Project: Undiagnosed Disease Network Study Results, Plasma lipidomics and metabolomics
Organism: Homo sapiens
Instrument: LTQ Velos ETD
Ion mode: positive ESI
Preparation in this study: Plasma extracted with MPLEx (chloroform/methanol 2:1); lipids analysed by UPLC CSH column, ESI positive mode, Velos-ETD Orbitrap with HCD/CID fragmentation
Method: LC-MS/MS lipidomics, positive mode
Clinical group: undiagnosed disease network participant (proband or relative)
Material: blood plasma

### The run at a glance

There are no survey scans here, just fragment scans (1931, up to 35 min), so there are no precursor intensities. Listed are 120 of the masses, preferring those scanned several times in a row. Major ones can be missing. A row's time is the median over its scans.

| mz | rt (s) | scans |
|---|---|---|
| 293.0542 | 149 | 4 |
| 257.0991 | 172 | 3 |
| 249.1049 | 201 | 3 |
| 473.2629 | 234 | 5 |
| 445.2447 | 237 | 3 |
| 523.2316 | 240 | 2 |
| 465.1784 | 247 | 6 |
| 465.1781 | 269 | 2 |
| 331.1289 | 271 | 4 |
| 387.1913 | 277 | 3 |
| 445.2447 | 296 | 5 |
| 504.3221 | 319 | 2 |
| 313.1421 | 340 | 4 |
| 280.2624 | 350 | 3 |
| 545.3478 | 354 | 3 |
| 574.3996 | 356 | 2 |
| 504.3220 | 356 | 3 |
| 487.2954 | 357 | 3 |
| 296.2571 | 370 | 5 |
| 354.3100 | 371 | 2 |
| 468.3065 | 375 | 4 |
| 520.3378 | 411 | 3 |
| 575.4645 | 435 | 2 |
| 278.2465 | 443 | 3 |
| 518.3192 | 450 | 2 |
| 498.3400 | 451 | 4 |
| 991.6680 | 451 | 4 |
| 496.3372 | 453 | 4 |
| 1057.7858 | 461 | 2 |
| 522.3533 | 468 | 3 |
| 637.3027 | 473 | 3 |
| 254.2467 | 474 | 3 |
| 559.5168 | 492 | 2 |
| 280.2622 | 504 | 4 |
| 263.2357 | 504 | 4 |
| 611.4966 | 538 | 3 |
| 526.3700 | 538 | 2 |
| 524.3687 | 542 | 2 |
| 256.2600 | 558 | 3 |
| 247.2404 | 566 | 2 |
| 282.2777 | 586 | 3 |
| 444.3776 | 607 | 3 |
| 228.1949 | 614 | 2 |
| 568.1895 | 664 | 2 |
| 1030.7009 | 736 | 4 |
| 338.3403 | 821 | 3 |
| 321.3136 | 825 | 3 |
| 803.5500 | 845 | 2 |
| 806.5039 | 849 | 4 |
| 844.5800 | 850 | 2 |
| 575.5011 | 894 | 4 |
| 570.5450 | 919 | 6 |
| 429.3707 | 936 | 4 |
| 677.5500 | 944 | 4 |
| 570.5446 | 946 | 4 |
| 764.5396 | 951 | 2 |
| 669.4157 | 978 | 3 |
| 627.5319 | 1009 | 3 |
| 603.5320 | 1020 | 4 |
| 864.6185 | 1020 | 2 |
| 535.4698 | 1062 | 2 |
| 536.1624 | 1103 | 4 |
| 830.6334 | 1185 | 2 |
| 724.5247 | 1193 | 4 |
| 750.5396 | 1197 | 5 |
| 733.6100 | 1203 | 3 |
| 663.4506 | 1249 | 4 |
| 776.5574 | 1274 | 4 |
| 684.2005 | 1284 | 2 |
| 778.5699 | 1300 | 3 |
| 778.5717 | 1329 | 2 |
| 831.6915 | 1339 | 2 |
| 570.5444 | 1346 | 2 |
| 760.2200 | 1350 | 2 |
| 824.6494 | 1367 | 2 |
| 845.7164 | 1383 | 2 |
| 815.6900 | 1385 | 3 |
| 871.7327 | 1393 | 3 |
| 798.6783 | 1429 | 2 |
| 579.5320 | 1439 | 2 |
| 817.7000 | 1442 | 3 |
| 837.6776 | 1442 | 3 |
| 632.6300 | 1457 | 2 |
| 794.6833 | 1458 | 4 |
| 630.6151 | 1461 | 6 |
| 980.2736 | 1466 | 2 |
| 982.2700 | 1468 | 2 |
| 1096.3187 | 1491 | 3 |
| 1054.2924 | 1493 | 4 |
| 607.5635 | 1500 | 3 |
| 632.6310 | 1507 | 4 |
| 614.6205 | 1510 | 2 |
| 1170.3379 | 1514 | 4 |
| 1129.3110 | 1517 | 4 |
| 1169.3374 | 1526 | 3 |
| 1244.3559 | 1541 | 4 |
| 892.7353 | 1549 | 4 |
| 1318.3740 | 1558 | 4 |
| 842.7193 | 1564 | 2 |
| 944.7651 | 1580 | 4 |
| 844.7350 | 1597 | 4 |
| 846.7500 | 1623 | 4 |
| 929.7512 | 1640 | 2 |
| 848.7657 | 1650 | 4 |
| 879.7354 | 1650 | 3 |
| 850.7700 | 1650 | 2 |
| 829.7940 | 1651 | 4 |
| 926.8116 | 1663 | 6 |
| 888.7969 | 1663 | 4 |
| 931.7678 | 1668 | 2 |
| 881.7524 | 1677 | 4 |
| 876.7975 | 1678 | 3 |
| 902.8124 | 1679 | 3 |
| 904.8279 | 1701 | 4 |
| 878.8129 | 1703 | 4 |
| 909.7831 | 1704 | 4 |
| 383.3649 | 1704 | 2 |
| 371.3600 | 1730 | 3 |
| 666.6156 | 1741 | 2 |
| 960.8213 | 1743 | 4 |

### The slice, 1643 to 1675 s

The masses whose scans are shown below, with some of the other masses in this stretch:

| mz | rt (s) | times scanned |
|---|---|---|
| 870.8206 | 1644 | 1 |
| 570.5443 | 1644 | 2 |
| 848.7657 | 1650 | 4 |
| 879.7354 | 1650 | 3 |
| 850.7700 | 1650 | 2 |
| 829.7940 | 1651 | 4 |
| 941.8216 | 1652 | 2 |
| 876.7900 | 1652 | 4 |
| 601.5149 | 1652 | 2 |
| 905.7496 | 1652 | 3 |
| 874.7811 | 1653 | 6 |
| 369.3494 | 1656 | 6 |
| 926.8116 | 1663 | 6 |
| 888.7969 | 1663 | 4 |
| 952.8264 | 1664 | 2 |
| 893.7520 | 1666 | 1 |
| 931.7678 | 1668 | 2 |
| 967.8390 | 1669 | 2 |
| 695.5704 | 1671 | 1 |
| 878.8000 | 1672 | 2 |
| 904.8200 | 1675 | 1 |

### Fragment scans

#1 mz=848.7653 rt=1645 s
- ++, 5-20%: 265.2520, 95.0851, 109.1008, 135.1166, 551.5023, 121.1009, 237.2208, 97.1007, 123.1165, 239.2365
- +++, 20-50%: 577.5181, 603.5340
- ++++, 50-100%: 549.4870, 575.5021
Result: Level 3: TG 50:2 | C53H98O6 | [M+NH4]+.
Peak assignments:
95.0851 C7H11+
97.1007 C7H13+
109.1008 C8H13+
121.1009 C9H13+
123.1165 C9H15+
135.1166 C10H15+
237.2208 C16H29O+
239.2365 C16H31O+
265.2520 C18H33O+
549.4870 C35H65O4+
551.5023 C35H67O4+
575.5021 C37H67O4+
577.5181 C37H69O4+
603.5340 C39H71O4+

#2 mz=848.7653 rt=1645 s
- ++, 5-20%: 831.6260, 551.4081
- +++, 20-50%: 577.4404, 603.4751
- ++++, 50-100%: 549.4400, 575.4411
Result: Tentative composition C53H102NO6+. Much of the strong signal is not assigned to this ion.

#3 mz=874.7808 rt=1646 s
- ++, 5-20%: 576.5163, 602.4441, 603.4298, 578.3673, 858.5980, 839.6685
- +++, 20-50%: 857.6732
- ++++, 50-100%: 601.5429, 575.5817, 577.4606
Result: Tentative composition C55H104NO6+.

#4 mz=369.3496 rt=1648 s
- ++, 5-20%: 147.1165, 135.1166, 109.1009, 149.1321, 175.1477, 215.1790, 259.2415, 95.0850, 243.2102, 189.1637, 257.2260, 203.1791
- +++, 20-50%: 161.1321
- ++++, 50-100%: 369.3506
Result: Composition C27H45+; not identified further. Likely class: Steroids and steroid derivatives.
Peak assignments:
95.0850 C7H11+
109.1009 C8H13+
135.1166 C10H15+
147.1165 C11H15+
149.1321 C11H17+
161.1321 C12H17+
175.1477 C13H19+ (loss of C14H26)
189.1637 C14H21+ (loss of C13H24)
203.1791 C15H23+ (loss of C12H22)
215.1790 C16H23+ (loss of C11H22)
243.2102 C18H27+ (loss of C9H18)
257.2260 C19H29+ (loss of C8H16)
259.2415 C19H31+ (loss of C8H14)
369.3506 precursor

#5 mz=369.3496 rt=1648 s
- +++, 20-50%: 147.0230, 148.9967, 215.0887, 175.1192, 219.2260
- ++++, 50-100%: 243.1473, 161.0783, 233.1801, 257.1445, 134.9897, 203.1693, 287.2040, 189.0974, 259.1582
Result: Composition C27H45+; not identified further. A better scan would help confirm this. Much of the strong signal is not assigned to this ion.

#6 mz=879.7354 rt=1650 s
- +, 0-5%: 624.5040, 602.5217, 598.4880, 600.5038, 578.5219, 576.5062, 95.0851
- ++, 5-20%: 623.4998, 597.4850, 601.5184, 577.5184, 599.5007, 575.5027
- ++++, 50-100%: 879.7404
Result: Likely formula C55H100O6 ([M+Na]+, ion C55H100NaO6+).
Peak assignments:
95.0851 C7H11+
575.5027 C37H67O4+
577.5184 C37H69O4+
601.5184 C39H69O4+
623.4998 C39H68NaO4+
879.7404 precursor

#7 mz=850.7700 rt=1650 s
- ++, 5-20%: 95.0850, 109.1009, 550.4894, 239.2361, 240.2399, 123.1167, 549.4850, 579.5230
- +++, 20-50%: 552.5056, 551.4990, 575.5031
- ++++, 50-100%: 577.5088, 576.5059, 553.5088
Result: Tentative composition C53H102NO6+. The selected precursor is its M+2 isotope peak.

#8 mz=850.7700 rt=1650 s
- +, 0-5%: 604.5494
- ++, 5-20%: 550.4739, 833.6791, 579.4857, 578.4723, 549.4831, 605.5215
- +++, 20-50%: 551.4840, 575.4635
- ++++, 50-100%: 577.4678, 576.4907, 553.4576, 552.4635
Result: Tentative composition C53H102NO6+. The selected precursor is its M+2 isotope peak.

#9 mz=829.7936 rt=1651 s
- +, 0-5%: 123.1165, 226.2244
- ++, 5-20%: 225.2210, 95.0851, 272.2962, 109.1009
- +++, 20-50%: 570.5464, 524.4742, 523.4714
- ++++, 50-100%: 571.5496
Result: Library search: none. No formula scored well. Small ions: 109.1009 C8H13+, 95.0851 C7H11+.

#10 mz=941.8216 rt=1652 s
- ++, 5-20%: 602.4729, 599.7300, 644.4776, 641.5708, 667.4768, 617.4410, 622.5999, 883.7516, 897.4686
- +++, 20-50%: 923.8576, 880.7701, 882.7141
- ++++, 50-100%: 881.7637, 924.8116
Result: Tentative composition C59H109N2O6+. This ion alone may not settle the call.

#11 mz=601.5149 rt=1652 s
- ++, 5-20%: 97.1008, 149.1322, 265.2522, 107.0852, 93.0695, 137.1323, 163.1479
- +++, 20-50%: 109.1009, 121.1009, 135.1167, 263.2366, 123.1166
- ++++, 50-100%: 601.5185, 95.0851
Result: Likely formula C39H70O5 ([M+H-H2O]+, ion C39H69O4+).
Peak assignments:
93.0695 C7H9+
95.0851 C7H11+
97.1008 C7H13+
107.0852 C8H11+
109.1009 C8H13+
121.1009 C9H13+
123.1166 C9H15+
135.1167 C10H15+
137.1323 C10H17+
149.1322 C11H17+
163.1479 C12H19+
263.2366 C18H31O+
265.2522 C18H33O+
601.5185 precursor

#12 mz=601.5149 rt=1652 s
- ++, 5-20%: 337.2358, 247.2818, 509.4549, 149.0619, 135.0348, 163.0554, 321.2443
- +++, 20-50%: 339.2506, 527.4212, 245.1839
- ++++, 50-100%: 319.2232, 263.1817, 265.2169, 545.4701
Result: Tentative composition C39H69O4+. A better scan would help confirm this.

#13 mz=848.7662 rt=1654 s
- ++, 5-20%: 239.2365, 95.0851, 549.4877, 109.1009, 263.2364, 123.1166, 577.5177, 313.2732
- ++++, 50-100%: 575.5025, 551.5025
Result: Lipid: TG 50:2 (C53H98O6, [M+NH4]+).
Peak assignments:
95.0851 C7H11+
109.1009 C8H13+
123.1166 C9H15+
239.2365 C16H31O+
263.2364 C18H31O+
313.2732 C19H37O3+
549.4877 C35H65O4+
551.5025 C35H67O4+
575.5025 C37H67O4+
577.5177 C37H69O4+

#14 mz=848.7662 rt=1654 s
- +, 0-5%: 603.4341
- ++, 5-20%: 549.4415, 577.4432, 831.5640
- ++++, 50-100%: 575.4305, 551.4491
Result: Composition C53H102NO6+; not identified further. A better scan would help confirm this. Much of the strong signal is not assigned to this ion.

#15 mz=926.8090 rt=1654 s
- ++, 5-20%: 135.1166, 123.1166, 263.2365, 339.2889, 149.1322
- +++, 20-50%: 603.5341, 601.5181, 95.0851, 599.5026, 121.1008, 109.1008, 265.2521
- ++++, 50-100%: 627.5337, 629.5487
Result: [M+NH4]+ of TG 56:5, C59H104O6 (rule-based lipid annotation).
Peak assignments:
95.0851 C7H11+
109.1008 C8H13+
121.1008 C9H13+
123.1166 C9H15+
135.1166 C10H15+
149.1322 C11H17+
263.2365 C18H31O+
265.2521 C18H33O+
339.2889 C21H39O3+
599.5026 C39H67O4+
601.5181 C39H69O4+
603.5341 C39H71O4+
627.5337 C41H71O4+
629.5487 C41H73O4+

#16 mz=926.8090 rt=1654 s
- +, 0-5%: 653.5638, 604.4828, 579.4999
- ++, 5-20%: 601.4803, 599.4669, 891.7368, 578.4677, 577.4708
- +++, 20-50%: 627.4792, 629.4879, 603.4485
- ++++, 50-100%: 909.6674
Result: Tentative composition C59H108NO6+. A better scan would help confirm this. Much of the strong signal is not assigned to this ion.

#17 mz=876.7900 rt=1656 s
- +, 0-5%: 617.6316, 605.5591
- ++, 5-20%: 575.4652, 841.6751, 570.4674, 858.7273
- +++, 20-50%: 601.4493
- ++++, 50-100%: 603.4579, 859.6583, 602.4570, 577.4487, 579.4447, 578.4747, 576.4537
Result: Tentative composition C55H104NO6+. The selected precursor is its M+2 isotope peak.

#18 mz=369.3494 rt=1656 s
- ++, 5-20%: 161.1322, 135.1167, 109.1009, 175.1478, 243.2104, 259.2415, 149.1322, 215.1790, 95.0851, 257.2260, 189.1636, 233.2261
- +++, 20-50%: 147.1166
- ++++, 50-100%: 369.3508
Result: Composition C27H45+; not identified further.
Peak assignments:
95.0851 C7H11+
109.1009 C8H13+
135.1167 C10H15+
147.1166 C11H15+
149.1322 C11H17+
161.1322 C12H17+
175.1478 C13H19+ (loss of C14H26)
189.1636 C14H21+ (loss of C13H24)
215.1790 C16H23+ (loss of C11H22)
233.2261 C17H29+ (loss of C10H16)
243.2104 C18H27+ (loss of C9H18)
257.2260 C19H29+ (loss of C8H16)
259.2415 C19H31+ (loss of C8H14)
369.3508 precursor

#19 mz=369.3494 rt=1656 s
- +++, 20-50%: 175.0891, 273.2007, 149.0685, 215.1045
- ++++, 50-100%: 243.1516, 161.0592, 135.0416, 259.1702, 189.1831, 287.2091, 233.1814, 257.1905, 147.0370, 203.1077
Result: Composition C27H45+; not identified further. A better scan would help confirm this. Much of the strong signal is not assigned to this ion.

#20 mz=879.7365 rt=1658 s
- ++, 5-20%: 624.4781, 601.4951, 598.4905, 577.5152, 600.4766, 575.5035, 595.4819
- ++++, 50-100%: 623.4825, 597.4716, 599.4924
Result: Tentative composition C55H100NaO6+. A better scan would help confirm this.

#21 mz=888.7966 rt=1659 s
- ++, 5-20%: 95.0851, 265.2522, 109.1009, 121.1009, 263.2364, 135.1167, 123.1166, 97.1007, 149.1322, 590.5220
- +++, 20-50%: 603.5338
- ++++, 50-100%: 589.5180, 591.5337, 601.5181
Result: Level 3: TG 53:3 | C56H102O6 | [M+NH4]+.
Peak assignments:
95.0851 C7H11+
97.1007 C7H13+
109.1009 C8H13+
121.1009 C9H13+
123.1166 C9H15+
135.1167 C10H15+
149.1322 C11H17+
263.2364 C18H31O+
265.2522 C18H33O+
589.5180 C38H69O4+
591.5337 C38H71O4+
601.5181 C39H69O4+
603.5338 C39H71O4+

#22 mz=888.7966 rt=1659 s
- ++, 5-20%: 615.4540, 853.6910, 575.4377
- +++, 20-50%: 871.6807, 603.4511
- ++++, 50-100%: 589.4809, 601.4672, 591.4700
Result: Tentative composition C56H106NO6+. A better scan would help confirm this. Much of the strong signal is not assigned to this ion.

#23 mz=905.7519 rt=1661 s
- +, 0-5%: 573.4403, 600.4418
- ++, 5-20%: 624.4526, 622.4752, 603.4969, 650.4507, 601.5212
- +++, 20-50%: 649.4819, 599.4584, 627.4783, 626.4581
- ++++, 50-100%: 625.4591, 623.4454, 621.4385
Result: Tentative composition C59H101O6+. A better scan would help confirm this.

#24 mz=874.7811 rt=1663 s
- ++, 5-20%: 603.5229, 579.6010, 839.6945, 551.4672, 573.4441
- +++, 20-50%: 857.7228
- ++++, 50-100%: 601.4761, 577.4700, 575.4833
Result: This mass peaks at the same time as that of scan 6, and the two masses fit one molecule, C55H100O6, as [M+Na]+ there and [M+NH4]+ here. The ion is then C55H104NO6+.

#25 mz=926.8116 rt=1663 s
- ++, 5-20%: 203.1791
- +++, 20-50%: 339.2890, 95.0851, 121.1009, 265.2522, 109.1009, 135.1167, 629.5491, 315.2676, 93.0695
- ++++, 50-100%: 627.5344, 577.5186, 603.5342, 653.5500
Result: triacylglycerol; TG 56:5; C59H104O6; [M+NH4]+.
Peak assignments:
93.0695 C7H9+
95.0851 C7H11+
109.1009 C8H13+
121.1009 C9H13+
135.1167 C10H15+
203.1791 C15H23+
265.2522 C18H33O+
315.2676 C22H35O+
339.2890 C21H39O3+
577.5186 C37H69O4+
603.5342 C39H71O4+
627.5344 C41H71O4+
629.5491 C41H73O4+
653.5500 C43H73O4+

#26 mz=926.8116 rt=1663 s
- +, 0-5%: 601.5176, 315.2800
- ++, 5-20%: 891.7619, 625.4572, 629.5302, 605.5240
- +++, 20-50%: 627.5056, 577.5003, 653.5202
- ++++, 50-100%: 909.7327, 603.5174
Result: Tentative composition C59H108NO6+. Much of the strong signal is not assigned to this ion.

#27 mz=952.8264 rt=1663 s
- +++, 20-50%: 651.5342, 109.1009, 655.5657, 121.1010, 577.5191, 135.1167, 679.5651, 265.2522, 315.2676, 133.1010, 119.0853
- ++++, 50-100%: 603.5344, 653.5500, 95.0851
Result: Lipid: TG 58:6 (C61H106O6, [M+NH4]+).
Peak assignments:
95.0851 C7H11+
109.1009 C8H13+
119.0853 C9H11+
121.1010 C9H13+
133.1010 C10H13+
135.1167 C10H15+
265.2522 C18H33O+
315.2676 C22H35O+
577.5191 C37H69O4+
603.5344 C39H71O4+
651.5342 C43H71O4+
653.5500 C43H73O4+
655.5657 C43H75O4+
679.5651 C45H75O4+

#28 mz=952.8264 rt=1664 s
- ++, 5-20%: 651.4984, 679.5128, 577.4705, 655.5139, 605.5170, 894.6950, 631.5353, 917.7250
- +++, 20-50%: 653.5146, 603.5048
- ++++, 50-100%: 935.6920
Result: Composition C61H110NO6+; not identified further. A better scan would help confirm this. Much of the strong signal is not assigned to this ion.

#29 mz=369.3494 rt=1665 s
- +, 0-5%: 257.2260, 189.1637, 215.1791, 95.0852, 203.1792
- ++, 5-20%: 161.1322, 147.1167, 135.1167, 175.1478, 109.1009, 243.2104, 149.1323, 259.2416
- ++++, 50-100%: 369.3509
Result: Composition C27H45+; not identified further.
Peak assignments:
95.0852 C7H11+
109.1009 C8H13+
135.1167 C10H15+
147.1167 C11H15+
149.1323 C11H17+
161.1322 C12H17+
175.1478 C13H19+ (loss of C14H26)
189.1637 C14H21+ (loss of C13H24)
203.1792 C15H23+ (loss of C12H22)
215.1791 C16H23+ (loss of C11H22)
243.2104 C18H27+ (loss of C9H18)
257.2260 C19H29+ (loss of C8H16)
259.2416 C19H31+ (loss of C8H14)
369.3509 precursor

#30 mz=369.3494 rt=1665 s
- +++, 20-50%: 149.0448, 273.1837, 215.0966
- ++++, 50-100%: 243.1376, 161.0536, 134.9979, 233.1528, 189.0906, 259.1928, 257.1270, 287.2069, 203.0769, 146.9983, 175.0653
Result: Composition C27H45+; not identified further. A better scan would help confirm this. Much of the strong signal is not assigned to this ion.

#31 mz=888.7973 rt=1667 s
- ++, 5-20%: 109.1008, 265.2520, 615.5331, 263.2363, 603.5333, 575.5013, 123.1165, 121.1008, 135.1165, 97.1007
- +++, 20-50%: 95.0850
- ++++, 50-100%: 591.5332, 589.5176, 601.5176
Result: Lipid: TG 53:3 (C56H102O6, [M+NH4]+). Sum composition; the individual chains are not resolved.
Peak assignments:
95.0850 C7H11+
97.1007 C7H13+
109.1008 C8H13+
121.1008 C9H13+
123.1165 C9H15+
135.1165 C10H15+
263.2363 C18H31O+
265.2520 C18H33O+
575.5013 C37H67O4+
589.5176 C38H69O4+
591.5332 C38H71O4+
601.5176 C39H69O4+
603.5333 C39H71O4+
615.5331 C40H71O4+

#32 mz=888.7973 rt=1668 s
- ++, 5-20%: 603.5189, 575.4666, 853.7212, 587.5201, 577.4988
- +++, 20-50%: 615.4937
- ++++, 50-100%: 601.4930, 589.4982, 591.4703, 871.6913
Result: Tentative composition C56H106NO6+. Much of the strong signal is not assigned to this ion.

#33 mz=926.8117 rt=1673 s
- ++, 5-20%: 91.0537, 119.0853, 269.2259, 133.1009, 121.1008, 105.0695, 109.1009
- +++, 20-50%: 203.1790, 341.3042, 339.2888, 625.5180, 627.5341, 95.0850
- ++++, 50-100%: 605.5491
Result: Lipid: TG 56:5 (C59H104O6, [M+NH4]+).
Peak assignments:
91.0537 C7H7+
95.0850 C7H11+
105.0695 C8H9+
109.1009 C8H13+
119.0853 C9H11+
121.1008 C9H13+
133.1009 C10H13+
203.1790 C15H23+
269.2259 C20H29+
339.2888 C21H39O3+
341.3042 C21H41O3+
605.5491 C39H73O4+
625.5180 C41H69O4+
627.5341 C41H71O4+

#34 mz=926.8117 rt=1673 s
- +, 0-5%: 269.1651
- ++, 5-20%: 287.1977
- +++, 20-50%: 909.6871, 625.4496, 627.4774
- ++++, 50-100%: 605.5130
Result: Tentative composition C59H108NO6+.
Peak assignments:
605.5130 C38H69O5+

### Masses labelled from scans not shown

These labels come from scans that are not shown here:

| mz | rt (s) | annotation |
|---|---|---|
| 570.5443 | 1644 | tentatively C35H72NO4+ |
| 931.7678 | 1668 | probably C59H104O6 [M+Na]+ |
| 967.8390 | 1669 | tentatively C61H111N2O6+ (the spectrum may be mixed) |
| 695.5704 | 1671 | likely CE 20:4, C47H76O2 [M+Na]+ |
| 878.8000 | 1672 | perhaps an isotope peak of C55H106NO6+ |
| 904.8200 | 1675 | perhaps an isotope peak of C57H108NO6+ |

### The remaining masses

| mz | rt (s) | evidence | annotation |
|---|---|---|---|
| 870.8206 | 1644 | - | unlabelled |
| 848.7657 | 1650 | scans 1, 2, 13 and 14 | TG 50:2, C53H98O6 [M+NH4]+ |
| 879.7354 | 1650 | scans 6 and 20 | probably C55H100O6 [M+Na]+ |
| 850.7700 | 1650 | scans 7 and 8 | perhaps an isotope peak of C53H102NO6+ |
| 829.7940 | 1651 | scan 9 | unlabelled |
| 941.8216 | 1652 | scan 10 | tentatively C59H109N2O6+ |
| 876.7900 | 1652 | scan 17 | perhaps an isotope peak of C55H104NO6+ |
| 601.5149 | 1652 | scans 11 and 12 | probably C39H70O5 [M+H-H2O]+ |
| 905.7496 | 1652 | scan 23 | tentatively C59H101O6+ |
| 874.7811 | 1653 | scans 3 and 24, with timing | probably [M+NH4]+ of the molecule that gives 879.7354 (C55H100O6) |
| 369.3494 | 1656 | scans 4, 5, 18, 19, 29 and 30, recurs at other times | C27H45+ (perhaps background, or a peak's tail) |
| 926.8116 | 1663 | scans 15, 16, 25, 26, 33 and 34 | TG 56:5, C59H104O6 [M+NH4]+ |
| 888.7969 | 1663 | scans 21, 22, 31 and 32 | TG 53:3, C56H102O6 [M+NH4]+ |
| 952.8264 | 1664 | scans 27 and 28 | TG 58:6, C61H106O6 [M+NH4]+ |
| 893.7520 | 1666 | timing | probably [M+Na]+ of the molecule that gives 888.7969 (TG 53:3) |

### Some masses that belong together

- At 1650 s, 2 masses probably come from one molecule, C55H100O6: 879.7354 [M+Na]+ and 874.7811 [M+NH4]+.
- At 1663 s, 2 masses probably come from one molecule, TG 53:3 (C56H102O6): 888.7969 [M+NH4]+ and 893.7520 [M+Na]+.